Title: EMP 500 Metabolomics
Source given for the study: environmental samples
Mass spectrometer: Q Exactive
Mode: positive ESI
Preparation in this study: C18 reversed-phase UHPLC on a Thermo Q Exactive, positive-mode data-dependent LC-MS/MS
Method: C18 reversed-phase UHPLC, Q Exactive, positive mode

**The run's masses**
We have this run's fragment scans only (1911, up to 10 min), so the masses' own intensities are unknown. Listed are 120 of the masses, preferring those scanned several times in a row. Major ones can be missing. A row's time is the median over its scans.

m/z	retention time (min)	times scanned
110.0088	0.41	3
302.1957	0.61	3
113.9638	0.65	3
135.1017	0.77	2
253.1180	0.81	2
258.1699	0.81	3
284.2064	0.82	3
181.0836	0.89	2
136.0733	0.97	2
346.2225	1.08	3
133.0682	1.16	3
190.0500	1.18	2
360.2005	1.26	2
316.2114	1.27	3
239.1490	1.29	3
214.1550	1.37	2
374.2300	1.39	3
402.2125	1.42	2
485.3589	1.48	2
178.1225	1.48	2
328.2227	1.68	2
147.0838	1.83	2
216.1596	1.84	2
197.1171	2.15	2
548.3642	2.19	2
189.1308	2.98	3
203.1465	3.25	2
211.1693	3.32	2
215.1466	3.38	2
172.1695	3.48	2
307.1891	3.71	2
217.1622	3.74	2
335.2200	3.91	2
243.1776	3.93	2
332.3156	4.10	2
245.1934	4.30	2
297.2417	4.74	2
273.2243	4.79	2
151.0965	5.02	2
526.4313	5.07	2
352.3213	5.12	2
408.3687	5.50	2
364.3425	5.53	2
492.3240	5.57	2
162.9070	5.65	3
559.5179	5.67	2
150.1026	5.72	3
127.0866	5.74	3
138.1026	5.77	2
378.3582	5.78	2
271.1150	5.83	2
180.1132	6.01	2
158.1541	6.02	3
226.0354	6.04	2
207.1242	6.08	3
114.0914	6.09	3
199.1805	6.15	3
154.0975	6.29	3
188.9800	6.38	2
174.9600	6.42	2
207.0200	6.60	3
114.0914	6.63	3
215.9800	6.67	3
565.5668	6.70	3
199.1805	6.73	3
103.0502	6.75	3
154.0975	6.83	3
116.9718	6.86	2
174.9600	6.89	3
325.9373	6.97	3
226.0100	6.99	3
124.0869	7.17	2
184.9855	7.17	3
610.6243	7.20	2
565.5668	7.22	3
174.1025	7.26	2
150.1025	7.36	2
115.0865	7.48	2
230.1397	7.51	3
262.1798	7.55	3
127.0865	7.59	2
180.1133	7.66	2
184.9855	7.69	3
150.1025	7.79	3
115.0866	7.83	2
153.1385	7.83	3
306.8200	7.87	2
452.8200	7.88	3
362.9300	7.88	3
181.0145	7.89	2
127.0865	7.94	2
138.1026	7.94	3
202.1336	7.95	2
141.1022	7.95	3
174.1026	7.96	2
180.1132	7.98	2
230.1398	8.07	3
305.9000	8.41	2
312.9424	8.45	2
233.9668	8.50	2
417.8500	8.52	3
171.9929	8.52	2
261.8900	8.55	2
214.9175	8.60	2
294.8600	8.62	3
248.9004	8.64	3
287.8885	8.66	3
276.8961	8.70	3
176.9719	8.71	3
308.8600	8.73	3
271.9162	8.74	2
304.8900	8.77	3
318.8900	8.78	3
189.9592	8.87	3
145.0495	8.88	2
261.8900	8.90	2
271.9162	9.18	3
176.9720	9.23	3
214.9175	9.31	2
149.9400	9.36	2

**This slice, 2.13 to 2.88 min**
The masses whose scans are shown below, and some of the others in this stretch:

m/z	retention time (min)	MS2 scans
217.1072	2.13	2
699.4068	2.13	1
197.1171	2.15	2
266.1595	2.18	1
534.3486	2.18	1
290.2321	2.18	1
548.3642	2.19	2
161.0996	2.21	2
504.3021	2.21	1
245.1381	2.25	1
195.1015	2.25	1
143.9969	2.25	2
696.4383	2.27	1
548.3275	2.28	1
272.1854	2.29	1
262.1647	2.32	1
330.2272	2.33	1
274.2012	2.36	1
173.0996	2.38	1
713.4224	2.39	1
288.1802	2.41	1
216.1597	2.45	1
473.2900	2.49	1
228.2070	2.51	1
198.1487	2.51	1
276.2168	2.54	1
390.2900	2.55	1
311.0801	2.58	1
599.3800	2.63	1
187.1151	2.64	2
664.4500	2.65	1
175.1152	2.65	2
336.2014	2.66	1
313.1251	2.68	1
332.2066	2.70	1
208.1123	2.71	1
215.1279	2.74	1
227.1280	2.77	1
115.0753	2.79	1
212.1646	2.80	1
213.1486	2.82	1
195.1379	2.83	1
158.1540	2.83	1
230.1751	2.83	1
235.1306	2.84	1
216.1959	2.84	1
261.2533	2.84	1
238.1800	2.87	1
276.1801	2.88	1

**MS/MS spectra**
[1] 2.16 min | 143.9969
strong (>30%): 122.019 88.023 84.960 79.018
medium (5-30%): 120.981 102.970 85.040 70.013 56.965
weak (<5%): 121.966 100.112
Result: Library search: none. No formula scored well. Low-mass fragments fit 79.018 C5H3O+.

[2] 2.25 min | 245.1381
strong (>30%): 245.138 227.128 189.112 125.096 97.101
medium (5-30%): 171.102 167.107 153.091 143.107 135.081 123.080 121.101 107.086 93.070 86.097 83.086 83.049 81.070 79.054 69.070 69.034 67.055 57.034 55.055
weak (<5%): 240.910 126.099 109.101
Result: C12H21O5+ fits the precursor's mass; [M+H]+ of C12H20O5. Structure not assigned.
Peak formulas, by exact mass:
  55.055 = C4H7+
  57.034 = C3H5O+
  67.055 = C5H7+
  69.034 = C4H5O+
  69.070 = C5H9+
  79.054 = C6H7+
  81.070 = C6H9+
  83.049 = C5H7O+
  83.086 = C6H11+
  93.070 = C7H9+
  97.101 = C7H13+
  107.086 = C8H11+
  109.101 = C8H13+
  121.101 = C9H13+
  123.080 = C8H11O+
  125.096 = C8H13O+
  135.081 = C9H11O+
  143.107 = C8H15O2+
  153.091 = C9H13O2+
  167.107 = C10H15O2+
  171.102 = C9H15O3+
  189.112 = C9H17O4+
  227.128 = C12H19O4+
  245.138 = C12H21O5+ (precursor)

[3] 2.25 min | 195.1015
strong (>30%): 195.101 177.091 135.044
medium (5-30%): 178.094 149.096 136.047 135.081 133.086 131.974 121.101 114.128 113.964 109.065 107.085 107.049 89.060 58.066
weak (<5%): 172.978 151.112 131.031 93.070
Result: Ion C11H15O3+, likely [M+H]+ of C11H14O3; structure open.
Peak formulas, by exact mass:
  93.070 = C7H9+
  107.049 = C7H7O+
  107.085 = C8H11+
  109.065 = C7H9O+
  121.101 = C9H13+
  135.044 = C8H7O2+
  135.081 = C9H11O+
  149.096 = C10H13O+
  151.112 = C10H15O+
  177.091 = C11H13O2+
  195.101 = C11H15O3+ (precursor)

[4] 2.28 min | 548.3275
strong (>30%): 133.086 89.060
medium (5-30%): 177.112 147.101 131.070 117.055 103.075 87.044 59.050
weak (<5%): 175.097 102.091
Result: Ion C23H50NO13+, likely [M+NH4]+ of C23H46O13; structure open.
Possible structures for C23H46O13 [M+NH4]+ (probability):
  O=C(O)CCOCCOCCOCCOCCOCCOCCOCCOCCOCCOCCO: 0.20
  COC(=O)COCCOCCOCCOCCOCCOCCOCCOCCOCCOCCO: 0.12
  O=COCCOCCOCCOCCOCCOCCOCCOCCOCCOCCOCCO (in silico): 0.11
  other: 0.57
Peak formulas, by exact mass:
  59.050 = C3H7O+
  87.044 = C4H7O2+
  89.060 = C4H9O2+
  103.075 = C5H11O2+
  117.055 = C5H9O3+
  131.070 = C6H11O3+
  133.086 = C6H13O3+
  147.101 = C7H15O3+
  175.097 = C8H15O4+
  177.112 = C8H17O4+

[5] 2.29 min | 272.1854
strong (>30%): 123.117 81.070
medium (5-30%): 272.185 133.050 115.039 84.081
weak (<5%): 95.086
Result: Composition C14H26NO4+; not identified further.
Peak formulas, by exact mass:
  81.070 = C6H9+
  84.081 = C5H10N+
  95.086 = C7H11+
  115.039 = C5H7O3+
  123.117 = C9H15+
  133.050 = C5H9O4+
  272.185 = C14H26NO4+ (precursor)

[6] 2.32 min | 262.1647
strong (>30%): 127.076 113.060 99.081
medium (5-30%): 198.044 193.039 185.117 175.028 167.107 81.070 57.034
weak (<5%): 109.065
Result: Appears at about the same time as scan 2, and the two masses fit one molecule, C12H20O5, as [M+H]+ there and [M+NH4]+ here. So this ion is probably C12H24NO5+.
Peak formulas, by exact mass:
  57.034 = C3H5O+
  81.070 = C6H9+
  99.081 = C6H11O+
  109.065 = C7H9O+
  113.060 = C6H9O2+
  127.076 = C7H11O2+
  167.107 = C10H15O2+
  185.117 = C10H17O3+

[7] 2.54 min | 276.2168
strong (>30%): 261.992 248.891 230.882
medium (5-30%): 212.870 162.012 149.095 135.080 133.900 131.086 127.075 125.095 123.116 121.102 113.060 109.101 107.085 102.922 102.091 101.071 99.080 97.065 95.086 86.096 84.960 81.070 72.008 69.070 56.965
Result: Composition C14H30NO4+; not identified further. This scan alone may not settle the call.

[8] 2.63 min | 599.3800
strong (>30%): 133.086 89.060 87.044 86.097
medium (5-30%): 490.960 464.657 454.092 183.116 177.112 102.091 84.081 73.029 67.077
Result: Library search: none. No formula scored well. Low-mass fragments fit 89.060 C4H9O2+, 87.044 C4H7O2+, 86.097 C5H12N+, 84.081 C5H10N+, 73.029 C3H5O2+.

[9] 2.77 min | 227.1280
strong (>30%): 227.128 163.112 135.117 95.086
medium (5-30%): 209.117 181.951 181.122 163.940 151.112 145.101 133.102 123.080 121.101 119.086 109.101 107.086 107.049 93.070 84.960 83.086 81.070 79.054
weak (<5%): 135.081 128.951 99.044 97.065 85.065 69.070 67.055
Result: Ion C12H19O4+, likely [M+H]+ of C12H18O4; structure open.
Peak formulas, by exact mass:
  67.055 = C5H7+
  69.070 = C5H9+
  79.054 = C6H7+
  81.070 = C6H9+
  83.086 = C6H11+
  85.065 = C5H9O+
  93.070 = C7H9+
  95.086 = C7H11+
  97.065 = C6H9O+
  99.044 = C5H7O2+
  107.049 = C7H7O+
  107.086 = C8H11+
  109.101 = C8H13+
  119.086 = C9H11+
  121.101 = C9H13+
  123.080 = C8H11O+
  133.102 = C10H13+
  135.081 = C9H11O+
  135.117 = C10H15+
  145.101 = C11H13+
  151.112 = C10H15O+
  163.112 = C11H15O+
  181.122 = C11H17O2+
  209.117 = C12H17O3+
  227.128 = C12H19O4+ (precursor)

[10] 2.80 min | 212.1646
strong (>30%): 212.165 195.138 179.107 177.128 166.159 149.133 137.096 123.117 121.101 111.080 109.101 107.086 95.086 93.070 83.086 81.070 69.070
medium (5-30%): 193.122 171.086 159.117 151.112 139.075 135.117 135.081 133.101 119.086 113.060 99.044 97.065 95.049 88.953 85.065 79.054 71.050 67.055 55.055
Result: Composition C12H22NO2+; not identified further.
Peak formulas, by exact mass:
  55.055 = C4H7+
  67.055 = C5H7+
  69.070 = C5H9+
  71.050 = C4H7O+
  79.054 = C6H7+
  81.070 = C6H9+
  83.086 = C6H11+
  85.065 = C5H9O+
  93.070 = C7H9+
  95.049 = C6H7O+
  95.086 = C7H11+
  97.065 = C6H9O+
  99.044 = C5H7O2+
  107.086 = C8H11+
  109.101 = C8H13+
  111.080 = C7H11O+
  113.060 = C6H9O2+
  119.086 = C9H11+
  121.101 = C9H13+
  123.117 = C9H15+
  133.101 = C10H13+
  135.081 = C9H11O+
  135.117 = C10H15+
  137.096 = C9H13O+
  139.075 = C8H11O2+
  149.133 = C11H17+
  151.112 = C10H15O+
  159.117 = C12H15+
  166.159 = C11H20N+
  177.128 = C12H17O+
  195.138 = C12H19O2+
  212.165 = C12H22NO2+ (precursor)

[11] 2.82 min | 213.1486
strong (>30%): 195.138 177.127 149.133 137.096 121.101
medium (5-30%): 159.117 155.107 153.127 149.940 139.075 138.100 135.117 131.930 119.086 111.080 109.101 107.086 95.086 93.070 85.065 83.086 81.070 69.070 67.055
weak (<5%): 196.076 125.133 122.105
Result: Ion C12H21O3+, likely [M+H]+ of C12H20O3; structure open.
Peak formulas, by exact mass:
  67.055 = C5H7+
  69.070 = C5H9+
  81.070 = C6H9+
  83.086 = C6H11+
  85.065 = C5H9O+
  93.070 = C7H9+
  95.086 = C7H11+
  107.086 = C8H11+
  109.101 = C8H13+
  111.080 = C7H11O+
  119.086 = C9H11+
  121.101 = C9H13+
  125.133 = C9H17+
  135.117 = C10H15+
  137.096 = C9H13O+
  139.075 = C8H11O2+
  149.133 = C11H17+
  153.127 = C10H17O+
  155.107 = C9H15O2+
  159.117 = C12H15+
  177.127 = C12H17O+
  195.138 = C12H19O2+

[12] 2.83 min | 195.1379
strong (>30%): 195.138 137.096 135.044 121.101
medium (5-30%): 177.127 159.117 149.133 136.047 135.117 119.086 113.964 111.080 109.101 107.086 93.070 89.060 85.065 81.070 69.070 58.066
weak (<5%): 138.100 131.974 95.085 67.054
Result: Elutes with scan 11, and together they fit one molecule, C12H20O3, as [M+H]+ there and [M+H-H2O]+ here. So this ion is probably C12H19O2+.
Peak formulas, by exact mass:
  67.054 = C5H7+
  69.070 = C5H9+
  81.070 = C6H9+
  85.065 = C5H9O+
  93.070 = C7H9+
  95.085 = C7H11+
  107.086 = C8H11+
  109.101 = C8H13+
  111.080 = C7H11O+
  119.086 = C9H11+
  121.101 = C9H13+
  135.117 = C10H15+
  137.096 = C9H13O+
  149.133 = C11H17+
  159.117 = C12H15+
  177.127 = C12H17O+
  195.138 = C12H19O2+ (precursor)

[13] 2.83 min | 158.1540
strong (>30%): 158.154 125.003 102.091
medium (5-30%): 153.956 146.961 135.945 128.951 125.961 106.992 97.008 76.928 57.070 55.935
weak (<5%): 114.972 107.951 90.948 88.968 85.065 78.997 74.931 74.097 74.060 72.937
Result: Ion C9H20NO+, likely [M+H]+ of C9H19NO; structure open.

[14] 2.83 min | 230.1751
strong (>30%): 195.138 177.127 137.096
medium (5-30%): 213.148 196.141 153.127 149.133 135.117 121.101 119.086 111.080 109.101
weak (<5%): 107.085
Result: Elutes with scan 11, and together they fit one molecule, C12H20O3, as [M+H]+ there and [M+NH4]+ here. So this ion is probably C12H24NO3+.
Peak formulas, by exact mass:
  107.085 = C8H11+
  109.101 = C8H13+
  111.080 = C7H11O+
  119.086 = C9H11+
  121.101 = C9H13+
  135.117 = C10H15+
  137.096 = C9H13O+
  149.133 = C11H17+
  153.127 = C10H17O+
  177.127 = C12H17O+
  195.138 = C12H19O2+
  213.148 = C12H21O3+

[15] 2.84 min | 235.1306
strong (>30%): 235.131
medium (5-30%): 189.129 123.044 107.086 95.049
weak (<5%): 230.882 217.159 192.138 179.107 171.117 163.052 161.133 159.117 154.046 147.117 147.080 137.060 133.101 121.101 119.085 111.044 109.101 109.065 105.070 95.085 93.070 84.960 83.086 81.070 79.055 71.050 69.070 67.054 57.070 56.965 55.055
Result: Comes out with scan 11, and the two masses fit one molecule, C12H20O3, as [M+H]+ there and [M+Na]+ here. That would make the ion C12H20NaO3+.
Possible structures for C12H20O3 [M+Na]+ (probability):
  Dihydrojasmonic Acid, CCCCCC1C(=O)CCC1CC(=O)O: 0.21
  other: 0.79
Peak formulas, by exact mass:
  55.055 = C4H7+
  57.070 = C4H9+
  67.054 = C5H7+
  69.070 = C5H9+
  71.050 = C4H7O+
  79.055 = C6H7+
  81.070 = C6H9+
  83.086 = C6H11+
  93.070 = C7H9+
  95.049 = C6H7O+
  95.085 = C7H11+
  105.070 = C8H9+
  107.086 = C8H11+
  109.065 = C7H9O+
  109.101 = C8H13+
  111.044 = C6H7O2+
  119.085 = C9H11+
  121.101 = C9H13+
  123.044 = C7H7O2+
  133.101 = C10H13+
  137.060 = C8H9O2+
  147.080 = C10H11O+
  147.117 = C11H15+
  159.117 = C12H15+
  161.133 = C12H17+
  179.107 = C11H15O2+
  235.131 = C12H20NaO3+ (precursor)

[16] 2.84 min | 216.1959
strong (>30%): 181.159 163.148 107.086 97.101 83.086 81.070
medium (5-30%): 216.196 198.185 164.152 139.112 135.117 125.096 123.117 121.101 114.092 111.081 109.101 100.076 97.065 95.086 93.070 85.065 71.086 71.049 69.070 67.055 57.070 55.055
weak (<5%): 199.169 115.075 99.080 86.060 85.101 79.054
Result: Composition C12H26NO2+; not identified further.
Peak formulas, by exact mass:
  55.055 = C4H7+
  57.070 = C4H9+
  67.055 = C5H7+
  69.070 = C5H9+
  71.049 = C4H7O+
  71.086 = C5H11+
  79.054 = C6H7+
  81.070 = C6H9+
  83.086 = C6H11+
  85.065 = C5H9O+
  85.101 = C6H13+
  86.060 = C4H8NO+
  93.070 = C7H9+
  95.086 = C7H11+
  97.065 = C6H9O+
  97.101 = C7H13+
  99.080 = C6H11O+
  100.076 = C5H10NO+
  107.086 = C8H11+
  109.101 = C8H13+
  111.081 = C7H11O+
  114.092 = C6H12NO+
  115.075 = C6H11O2+
  121.101 = C9H13+
  123.117 = C9H15+
  135.117 = C10H15+
  139.112 = C9H15O+
  163.148 = C12H19+
  181.159 = C12H21O+
  198.185 = C12H24NO+
  199.169 = C12H23O2+
  216.196 = C12H26NO2+ (precursor)

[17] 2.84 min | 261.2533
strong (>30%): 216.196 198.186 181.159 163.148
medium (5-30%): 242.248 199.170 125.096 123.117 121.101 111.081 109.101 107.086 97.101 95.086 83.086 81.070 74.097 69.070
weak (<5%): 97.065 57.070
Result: Ion formula probably C14H33N2O2+.
Peak formulas, by exact mass:
  57.070 = C4H9+
  69.070 = C5H9+
  74.097 = C4H12N+
  81.070 = C6H9+
  83.086 = C6H11+
  95.086 = C7H11+
  97.065 = C6H9O+
  97.101 = C7H13+
  107.086 = C8H11+
  109.101 = C8H13+
  111.081 = C7H11O+
  121.101 = C9H13+
  123.117 = C9H15+
  125.096 = C8H13O+
  198.186 = C12H24NO+
  216.196 = C12H26NO2+

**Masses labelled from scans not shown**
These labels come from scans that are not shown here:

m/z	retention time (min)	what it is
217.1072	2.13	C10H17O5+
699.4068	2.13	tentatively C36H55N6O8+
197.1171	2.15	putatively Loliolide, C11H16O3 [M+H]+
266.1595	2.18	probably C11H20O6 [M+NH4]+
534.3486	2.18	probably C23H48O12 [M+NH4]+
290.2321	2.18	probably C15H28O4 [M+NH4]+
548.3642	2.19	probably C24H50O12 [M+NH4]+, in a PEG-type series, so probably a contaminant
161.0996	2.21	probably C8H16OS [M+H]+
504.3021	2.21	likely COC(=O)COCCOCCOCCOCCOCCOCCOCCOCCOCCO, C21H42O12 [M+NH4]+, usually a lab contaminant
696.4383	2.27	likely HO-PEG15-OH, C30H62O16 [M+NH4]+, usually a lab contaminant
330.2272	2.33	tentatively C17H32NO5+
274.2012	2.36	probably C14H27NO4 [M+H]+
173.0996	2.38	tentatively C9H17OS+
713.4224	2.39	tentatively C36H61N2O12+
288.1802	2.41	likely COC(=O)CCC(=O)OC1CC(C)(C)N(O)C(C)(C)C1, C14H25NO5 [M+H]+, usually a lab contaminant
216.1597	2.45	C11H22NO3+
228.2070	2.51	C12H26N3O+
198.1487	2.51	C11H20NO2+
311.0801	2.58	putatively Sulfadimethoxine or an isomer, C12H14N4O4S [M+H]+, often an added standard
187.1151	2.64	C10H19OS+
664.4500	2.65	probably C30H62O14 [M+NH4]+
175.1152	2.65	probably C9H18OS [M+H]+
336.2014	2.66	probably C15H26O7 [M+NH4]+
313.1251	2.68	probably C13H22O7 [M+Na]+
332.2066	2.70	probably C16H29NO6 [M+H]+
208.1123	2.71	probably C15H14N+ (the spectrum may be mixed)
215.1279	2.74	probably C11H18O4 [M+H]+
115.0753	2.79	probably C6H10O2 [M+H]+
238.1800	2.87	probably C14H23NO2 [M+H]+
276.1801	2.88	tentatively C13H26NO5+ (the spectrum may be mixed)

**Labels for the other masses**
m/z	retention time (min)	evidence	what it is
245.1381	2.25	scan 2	probably C12H20O5 [M+H]+
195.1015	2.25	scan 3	probably C11H14O3 [M+H]+
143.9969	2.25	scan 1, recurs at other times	unknown (perhaps background, or a peak's tail)
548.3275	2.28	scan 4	probably C23H46O13 [M+NH4]+
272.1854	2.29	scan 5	C14H26NO4+
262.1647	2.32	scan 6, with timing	probably [M+NH4]+ of the molecule that gives 245.1381 (C12H20O5)
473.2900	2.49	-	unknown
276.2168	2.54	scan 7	probably C14H30NO4+
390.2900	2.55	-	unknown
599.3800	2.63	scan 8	unknown
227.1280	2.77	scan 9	probably C12H18O4 [M+H]+
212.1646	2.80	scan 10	C12H22NO2+
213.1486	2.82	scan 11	probably C12H20O3 [M+H]+
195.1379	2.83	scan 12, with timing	probably [M+H-H2O]+ of the molecule that gives 213.1486 (C12H20O3)
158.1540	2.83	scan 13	probably C9H19NO [M+H]+
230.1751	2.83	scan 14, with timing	probably [M+NH4]+ of the molecule that gives 213.1486 (C12H20O3)
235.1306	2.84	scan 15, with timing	probably [M+Na]+ of the molecule that gives 213.1486 (C12H20O3)
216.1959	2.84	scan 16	C12H26NO2+
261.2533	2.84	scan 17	tentatively C14H33N2O2+

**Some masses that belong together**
- At 2.25 min, 2 masses probably come from one molecule, C12H20O5: 245.1381 [M+H]+ and 262.1647 [M+NH4]+.
- At 2.82 min, 4 masses probably come from one molecule, C12H20O3: 213.1486 [M+H]+, 235.1306 [M+Na]+, 230.1751 [M+NH4]+ and 195.1379 [M+H-H2O]+.